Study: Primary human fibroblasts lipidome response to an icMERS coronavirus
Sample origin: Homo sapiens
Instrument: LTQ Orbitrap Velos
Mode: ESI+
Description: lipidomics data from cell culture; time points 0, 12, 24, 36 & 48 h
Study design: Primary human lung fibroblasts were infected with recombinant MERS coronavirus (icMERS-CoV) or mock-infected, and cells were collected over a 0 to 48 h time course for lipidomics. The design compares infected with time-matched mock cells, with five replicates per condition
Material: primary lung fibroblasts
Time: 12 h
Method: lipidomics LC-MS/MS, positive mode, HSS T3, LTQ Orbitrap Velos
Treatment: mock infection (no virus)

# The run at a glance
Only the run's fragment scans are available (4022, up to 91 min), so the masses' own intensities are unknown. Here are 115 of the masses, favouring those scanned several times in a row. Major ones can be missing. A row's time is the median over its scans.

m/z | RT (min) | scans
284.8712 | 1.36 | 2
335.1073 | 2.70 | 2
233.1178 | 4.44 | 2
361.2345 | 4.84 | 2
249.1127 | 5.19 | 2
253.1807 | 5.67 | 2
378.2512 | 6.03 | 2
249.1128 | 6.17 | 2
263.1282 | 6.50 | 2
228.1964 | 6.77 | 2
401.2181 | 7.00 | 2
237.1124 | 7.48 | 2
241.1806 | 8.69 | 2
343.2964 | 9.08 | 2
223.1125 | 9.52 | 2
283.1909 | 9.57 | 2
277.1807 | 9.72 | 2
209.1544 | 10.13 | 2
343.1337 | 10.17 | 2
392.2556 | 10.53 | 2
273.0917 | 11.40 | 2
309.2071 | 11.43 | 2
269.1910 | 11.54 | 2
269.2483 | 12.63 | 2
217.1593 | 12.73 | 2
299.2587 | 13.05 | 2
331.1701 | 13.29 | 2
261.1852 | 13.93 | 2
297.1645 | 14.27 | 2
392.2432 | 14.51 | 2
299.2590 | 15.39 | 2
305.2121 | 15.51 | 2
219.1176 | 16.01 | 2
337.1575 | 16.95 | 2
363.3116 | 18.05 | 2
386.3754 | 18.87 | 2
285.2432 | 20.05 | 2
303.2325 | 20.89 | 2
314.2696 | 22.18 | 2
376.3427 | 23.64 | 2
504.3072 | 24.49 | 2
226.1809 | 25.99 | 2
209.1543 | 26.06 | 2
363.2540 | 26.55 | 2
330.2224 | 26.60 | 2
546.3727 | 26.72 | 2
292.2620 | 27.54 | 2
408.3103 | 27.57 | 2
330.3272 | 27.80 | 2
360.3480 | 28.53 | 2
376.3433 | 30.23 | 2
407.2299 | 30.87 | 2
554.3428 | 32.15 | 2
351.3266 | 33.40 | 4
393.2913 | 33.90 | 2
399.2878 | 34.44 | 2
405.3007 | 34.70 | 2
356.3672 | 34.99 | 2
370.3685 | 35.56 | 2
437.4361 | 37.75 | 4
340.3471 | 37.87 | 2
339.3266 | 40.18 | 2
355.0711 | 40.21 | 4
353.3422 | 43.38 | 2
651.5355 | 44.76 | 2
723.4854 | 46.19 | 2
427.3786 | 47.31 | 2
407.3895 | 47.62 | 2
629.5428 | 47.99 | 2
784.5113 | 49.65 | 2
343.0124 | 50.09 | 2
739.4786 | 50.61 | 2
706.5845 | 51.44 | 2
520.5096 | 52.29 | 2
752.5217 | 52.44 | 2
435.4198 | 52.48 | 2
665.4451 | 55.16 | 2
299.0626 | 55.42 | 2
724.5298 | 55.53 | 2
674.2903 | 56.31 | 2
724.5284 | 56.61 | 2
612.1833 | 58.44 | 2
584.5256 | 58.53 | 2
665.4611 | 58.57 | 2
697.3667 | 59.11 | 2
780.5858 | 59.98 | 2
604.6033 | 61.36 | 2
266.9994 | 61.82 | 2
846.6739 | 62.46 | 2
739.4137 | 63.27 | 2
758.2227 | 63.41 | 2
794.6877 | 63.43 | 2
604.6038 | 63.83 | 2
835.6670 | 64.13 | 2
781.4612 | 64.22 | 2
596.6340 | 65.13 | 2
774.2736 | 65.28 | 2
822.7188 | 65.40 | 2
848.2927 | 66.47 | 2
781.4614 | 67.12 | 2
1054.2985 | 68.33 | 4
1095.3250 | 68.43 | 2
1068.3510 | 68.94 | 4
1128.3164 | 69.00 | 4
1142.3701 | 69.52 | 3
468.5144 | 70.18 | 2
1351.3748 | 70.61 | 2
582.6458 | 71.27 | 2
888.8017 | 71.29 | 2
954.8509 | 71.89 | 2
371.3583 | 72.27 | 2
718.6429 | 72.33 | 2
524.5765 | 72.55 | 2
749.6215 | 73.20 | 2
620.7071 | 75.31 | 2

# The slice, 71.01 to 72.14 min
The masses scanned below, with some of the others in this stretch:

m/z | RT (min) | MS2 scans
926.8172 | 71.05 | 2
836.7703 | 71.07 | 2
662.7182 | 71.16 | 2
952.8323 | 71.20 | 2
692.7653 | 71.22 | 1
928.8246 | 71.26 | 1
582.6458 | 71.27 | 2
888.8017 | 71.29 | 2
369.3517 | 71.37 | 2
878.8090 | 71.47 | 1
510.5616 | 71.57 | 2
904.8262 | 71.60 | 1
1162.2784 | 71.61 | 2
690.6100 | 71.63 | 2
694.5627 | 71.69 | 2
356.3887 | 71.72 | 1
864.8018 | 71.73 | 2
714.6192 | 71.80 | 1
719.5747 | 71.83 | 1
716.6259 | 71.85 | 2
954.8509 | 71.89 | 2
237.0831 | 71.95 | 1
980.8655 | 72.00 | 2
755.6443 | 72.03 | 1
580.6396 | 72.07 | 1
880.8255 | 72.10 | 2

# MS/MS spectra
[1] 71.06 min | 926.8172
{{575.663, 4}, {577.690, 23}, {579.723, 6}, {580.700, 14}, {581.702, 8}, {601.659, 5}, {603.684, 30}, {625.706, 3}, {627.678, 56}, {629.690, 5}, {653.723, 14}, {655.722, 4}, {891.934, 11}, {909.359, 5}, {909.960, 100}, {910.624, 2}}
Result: Tentative composition C59H108NO6+.

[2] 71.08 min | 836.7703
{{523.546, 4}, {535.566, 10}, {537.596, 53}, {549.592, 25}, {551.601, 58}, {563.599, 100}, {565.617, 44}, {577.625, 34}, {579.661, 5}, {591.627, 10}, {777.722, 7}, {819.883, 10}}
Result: Composition C52H102NO6+; not identified further. Estimated probability 0.98. Class: Glycerolipids. This scan alone may not settle the call.
Assigned peaks:
- 537.596 C37H77O+

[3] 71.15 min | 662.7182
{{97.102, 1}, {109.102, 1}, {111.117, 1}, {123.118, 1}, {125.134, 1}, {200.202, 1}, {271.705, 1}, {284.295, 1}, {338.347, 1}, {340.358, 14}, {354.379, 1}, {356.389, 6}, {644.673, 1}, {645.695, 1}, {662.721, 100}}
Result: Tentative composition C45H92NO+. Estimated probability 0.67.
Candidates for C45H91NO [M+H]+, with the chance of each:
- CCCCCCCCCCCCCCCCCCCCCCCNC(=O)CCCCCCCCCCCCCCCCCCCCC (in silico) 17%
- other 83%
Assigned peaks:
- 97.102 C7H13+
- 109.102 C8H13+
- 111.117 C8H15+
- 123.118 C9H15+
- 200.202 C12H26NO+
- 284.295 C18H38NO+
- 340.358 C22H46NO+
- 356.389 C23H50NO+
- 645.695 C45H89O+
- 662.721 C45H92NO+ precursor

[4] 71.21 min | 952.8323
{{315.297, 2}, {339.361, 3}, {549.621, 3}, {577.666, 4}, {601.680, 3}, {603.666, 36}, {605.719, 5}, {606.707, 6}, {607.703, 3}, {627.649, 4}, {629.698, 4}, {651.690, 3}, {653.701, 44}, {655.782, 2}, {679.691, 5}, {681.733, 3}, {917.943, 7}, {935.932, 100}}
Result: Tentative composition C61H110NO6+. Some main peaks are unassigned, so the spectrum may be mixed.

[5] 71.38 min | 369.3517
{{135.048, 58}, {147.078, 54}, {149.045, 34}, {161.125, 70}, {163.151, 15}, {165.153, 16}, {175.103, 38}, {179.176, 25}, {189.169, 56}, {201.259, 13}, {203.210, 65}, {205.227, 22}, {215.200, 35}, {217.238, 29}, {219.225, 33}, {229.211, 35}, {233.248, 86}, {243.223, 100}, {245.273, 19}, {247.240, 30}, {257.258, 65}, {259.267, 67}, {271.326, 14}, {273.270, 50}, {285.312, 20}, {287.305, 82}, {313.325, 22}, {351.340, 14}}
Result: Composition C27H45+; not identified further. This scan alone may not settle the call. Some main peaks are unassigned, so the spectrum may be mixed.

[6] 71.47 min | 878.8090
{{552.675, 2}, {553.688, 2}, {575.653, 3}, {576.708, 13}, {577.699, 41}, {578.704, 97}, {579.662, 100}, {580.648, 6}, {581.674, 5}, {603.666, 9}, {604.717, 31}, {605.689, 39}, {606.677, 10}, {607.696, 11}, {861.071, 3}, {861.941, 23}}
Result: Tentative composition C55H106NO6+. What was isolated is the M+2 isotope of that ion.

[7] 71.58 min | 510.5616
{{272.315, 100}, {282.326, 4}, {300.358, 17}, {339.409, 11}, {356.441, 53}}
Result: Composition C34H72NO+; not identified further. This scan alone may not settle the call. Some main peaks are unassigned, so the spectrum may be mixed.

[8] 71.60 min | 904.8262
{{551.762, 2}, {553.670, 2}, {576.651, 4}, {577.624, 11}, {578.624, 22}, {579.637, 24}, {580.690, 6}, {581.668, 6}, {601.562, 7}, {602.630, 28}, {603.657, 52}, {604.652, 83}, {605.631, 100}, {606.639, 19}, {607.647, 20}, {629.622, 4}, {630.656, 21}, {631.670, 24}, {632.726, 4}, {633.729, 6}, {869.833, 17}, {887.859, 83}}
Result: Tentative composition C57H108NO6+. What was isolated is the M+2 isotope of that ion.

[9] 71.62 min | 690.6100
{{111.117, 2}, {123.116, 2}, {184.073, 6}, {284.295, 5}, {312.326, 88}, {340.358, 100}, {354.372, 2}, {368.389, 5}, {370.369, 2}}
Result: Tentative composition C47H78NO2+. What was isolated is the M+2 isotope of that ion. Estimated probability 0.52.

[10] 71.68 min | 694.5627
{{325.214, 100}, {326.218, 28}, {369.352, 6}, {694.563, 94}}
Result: A weak lead: CE 20:5, C47H74O2, [M+Na]+. What was isolated is the M+1 isotope of that ion. Estimated probability 0.52.

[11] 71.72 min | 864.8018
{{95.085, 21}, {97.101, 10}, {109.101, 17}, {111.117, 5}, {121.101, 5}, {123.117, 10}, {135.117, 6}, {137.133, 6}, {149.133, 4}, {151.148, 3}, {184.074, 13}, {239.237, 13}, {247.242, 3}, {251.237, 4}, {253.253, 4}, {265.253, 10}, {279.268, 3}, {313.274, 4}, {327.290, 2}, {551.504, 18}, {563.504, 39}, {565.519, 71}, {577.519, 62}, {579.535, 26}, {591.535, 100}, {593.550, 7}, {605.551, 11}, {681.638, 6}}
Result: Level 3: TG 51:1 | C54H102O6 | [M+NH4]+.
Assigned peaks:
- 95.085 C7H11+
- 97.101 C7H13+
- 109.101 C8H13+
- 111.117 C8H15+
- 121.101 C9H13+
- 123.117 C9H15+
- 135.117 C10H15+
- 137.133 C10H17+
- 239.237 C16H31O+
- 251.237 C17H31O+
- 265.253 C18H33O+
- 551.504 C35H67O4+
- 563.504 C36H67O4+
- 565.519 C36H69O4+
- 577.519 C37H69O4+
- 579.535 C37H71O4+
- 591.535 C38H71O4+
- 593.550 C38H73O4+
- 605.551 C39H73O4+
- 681.638 C43H85O5+

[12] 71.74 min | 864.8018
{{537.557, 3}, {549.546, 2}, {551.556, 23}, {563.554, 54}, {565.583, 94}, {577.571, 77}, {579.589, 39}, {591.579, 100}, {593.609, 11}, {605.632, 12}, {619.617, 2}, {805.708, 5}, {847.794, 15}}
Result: Composition C54H106NO6+; not identified further. This scan alone may not settle the call.

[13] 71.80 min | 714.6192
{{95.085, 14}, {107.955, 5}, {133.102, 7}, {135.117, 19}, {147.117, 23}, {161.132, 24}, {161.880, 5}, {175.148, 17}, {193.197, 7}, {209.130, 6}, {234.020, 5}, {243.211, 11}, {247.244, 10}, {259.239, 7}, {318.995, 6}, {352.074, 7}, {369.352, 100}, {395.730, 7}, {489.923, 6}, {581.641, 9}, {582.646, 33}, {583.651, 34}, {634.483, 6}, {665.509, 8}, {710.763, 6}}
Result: CE 22:6, C49H76O2, [M+NH4]+; cholesteryl ester by its class-specific fragments.
Assigned peaks:
- 95.085 C7H11+
- 133.102 C10H13+
- 135.117 C10H15+
- 147.117 C11H15+
- 161.132 C12H17+
- 175.148 C13H19+
- 243.211 C18H27+
- 369.352 C27H45+

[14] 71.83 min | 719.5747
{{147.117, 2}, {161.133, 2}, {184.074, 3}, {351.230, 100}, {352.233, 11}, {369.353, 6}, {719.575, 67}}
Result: Elutes with scan 13, and together they fit one molecule, C49H76O2, as [M+NH4]+ there and [M+Na]+ here. Likely the lipid CE 22:6 (C49H76O2, [M+Na]+). Estimated probability 0.79.
Assigned peaks:
- 351.230 C22H32NaO2+
- 369.353 C27H45+
- 719.575 C49H76NaO2+ precursor

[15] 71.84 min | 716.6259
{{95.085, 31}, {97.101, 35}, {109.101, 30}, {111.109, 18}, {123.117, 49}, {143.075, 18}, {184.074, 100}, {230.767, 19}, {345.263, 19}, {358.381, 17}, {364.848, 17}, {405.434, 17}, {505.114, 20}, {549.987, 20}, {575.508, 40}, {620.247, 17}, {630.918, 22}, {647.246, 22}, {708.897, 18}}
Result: Fragments with one fitting formula: 123.117 C9H15+, 109.101 C8H13+, 97.101 C7H13+, 95.085 C7H11+. No formula scored well. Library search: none.

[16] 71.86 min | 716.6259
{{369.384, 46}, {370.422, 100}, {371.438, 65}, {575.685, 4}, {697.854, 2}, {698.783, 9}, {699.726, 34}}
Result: Tentative composition C49H80NO2+. What was isolated is the M+2 isotope of that ion.

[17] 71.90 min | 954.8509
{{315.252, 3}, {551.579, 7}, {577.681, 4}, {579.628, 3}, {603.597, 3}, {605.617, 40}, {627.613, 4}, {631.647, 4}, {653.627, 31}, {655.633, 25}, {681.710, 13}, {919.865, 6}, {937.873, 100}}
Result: Tentative composition C61H112NO6+. This scan alone may not settle the call. Some main peaks are unassigned, so the spectrum may be mixed.

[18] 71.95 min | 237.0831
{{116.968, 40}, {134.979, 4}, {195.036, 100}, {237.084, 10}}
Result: Likely inorganic or metal-containing ion. Estimated probability 0.93.

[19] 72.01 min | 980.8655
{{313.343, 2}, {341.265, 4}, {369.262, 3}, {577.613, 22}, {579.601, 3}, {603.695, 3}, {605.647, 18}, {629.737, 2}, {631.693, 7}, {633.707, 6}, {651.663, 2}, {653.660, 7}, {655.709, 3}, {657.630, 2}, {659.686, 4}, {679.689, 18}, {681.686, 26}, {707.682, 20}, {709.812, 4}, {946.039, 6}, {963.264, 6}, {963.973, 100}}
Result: Tentative composition C63H114NO6+.

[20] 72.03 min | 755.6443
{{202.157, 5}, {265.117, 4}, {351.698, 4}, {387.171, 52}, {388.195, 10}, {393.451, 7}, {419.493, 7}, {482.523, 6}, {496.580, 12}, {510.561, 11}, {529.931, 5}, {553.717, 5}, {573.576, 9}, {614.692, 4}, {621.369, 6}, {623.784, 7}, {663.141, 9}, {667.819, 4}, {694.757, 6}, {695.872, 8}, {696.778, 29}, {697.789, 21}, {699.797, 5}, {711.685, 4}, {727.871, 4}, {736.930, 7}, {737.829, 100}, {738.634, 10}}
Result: Tentative composition C44H88N2O5P+. This scan alone may not settle the call.

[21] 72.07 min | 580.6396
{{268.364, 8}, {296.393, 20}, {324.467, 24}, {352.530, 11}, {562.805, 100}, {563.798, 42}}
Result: Likely inorganic or metal-containing ion. This scan alone may not settle the call. Estimated probability 0.78.

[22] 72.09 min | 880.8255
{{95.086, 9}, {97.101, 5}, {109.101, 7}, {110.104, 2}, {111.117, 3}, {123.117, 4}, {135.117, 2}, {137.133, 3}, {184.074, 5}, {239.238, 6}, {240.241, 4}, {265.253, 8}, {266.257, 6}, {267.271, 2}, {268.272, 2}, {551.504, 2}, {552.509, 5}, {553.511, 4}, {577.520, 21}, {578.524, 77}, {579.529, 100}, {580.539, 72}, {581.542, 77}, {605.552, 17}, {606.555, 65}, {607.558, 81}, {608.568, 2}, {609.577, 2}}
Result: Composition C55H108NO6+; not identified further. What was isolated is the M+2 isotope of that ion.

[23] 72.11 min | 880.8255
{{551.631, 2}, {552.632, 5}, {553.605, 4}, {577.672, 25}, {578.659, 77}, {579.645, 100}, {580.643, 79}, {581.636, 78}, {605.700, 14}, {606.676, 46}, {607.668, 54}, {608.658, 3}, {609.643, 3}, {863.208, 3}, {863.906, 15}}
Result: Tentative composition C55H108NO6+. What was isolated is the M+2 isotope of that ion. Estimated probability 0.64.

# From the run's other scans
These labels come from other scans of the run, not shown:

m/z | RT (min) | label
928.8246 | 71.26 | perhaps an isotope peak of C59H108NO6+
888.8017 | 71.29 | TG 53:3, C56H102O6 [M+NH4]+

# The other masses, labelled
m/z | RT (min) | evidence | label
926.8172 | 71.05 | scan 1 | tentatively C59H108NO6+
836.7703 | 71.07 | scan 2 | probably C52H102NO6+
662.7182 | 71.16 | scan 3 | tentatively C45H92NO+
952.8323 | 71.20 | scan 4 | tentatively C61H110NO6+ (the spectrum may be mixed)
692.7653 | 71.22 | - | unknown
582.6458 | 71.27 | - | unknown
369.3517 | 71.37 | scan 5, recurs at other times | probably C27H45+ (the spectrum may be mixed) (perhaps background, or a peak's tail)
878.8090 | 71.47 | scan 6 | perhaps an isotope peak of C55H106NO6+
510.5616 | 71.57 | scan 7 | probably C34H72NO+ (the spectrum may be mixed)
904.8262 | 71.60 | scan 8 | perhaps an isotope peak of C57H108NO6+
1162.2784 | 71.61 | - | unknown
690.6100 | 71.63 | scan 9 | perhaps an isotope peak of C47H78NO2+
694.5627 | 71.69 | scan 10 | perhaps an isotope peak of C47H74NaO2+
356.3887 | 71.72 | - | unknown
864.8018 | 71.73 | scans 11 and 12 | TG 51:1, C54H102O6 [M+NH4]+
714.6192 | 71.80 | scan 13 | CE 22:6, C49H76O2 [M+NH4]+
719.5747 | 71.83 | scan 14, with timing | probably [M+Na]+ of the molecule that gives 714.6192 (CE 22:6)
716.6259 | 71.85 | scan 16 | perhaps an isotope peak of C49H80NO2+
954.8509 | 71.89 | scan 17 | tentatively C61H112NO6+ (the spectrum may be mixed)
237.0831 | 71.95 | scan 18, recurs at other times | probably an inorganic or metal-containing ion (perhaps background, or a peak's tail)
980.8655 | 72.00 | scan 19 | tentatively C63H114NO6+
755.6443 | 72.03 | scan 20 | tentatively C44H88N2O5P+
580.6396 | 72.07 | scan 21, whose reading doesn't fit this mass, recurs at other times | unknown (perhaps background, or a peak's tail)
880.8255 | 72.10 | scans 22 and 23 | perhaps an isotope peak of C55H108NO6+

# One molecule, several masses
- At 71.80 min, 2 masses probably come from one molecule, CE 22:6 (C49H76O2): 714.6192 [M+NH4]+ and 719.5747 [M+Na]+.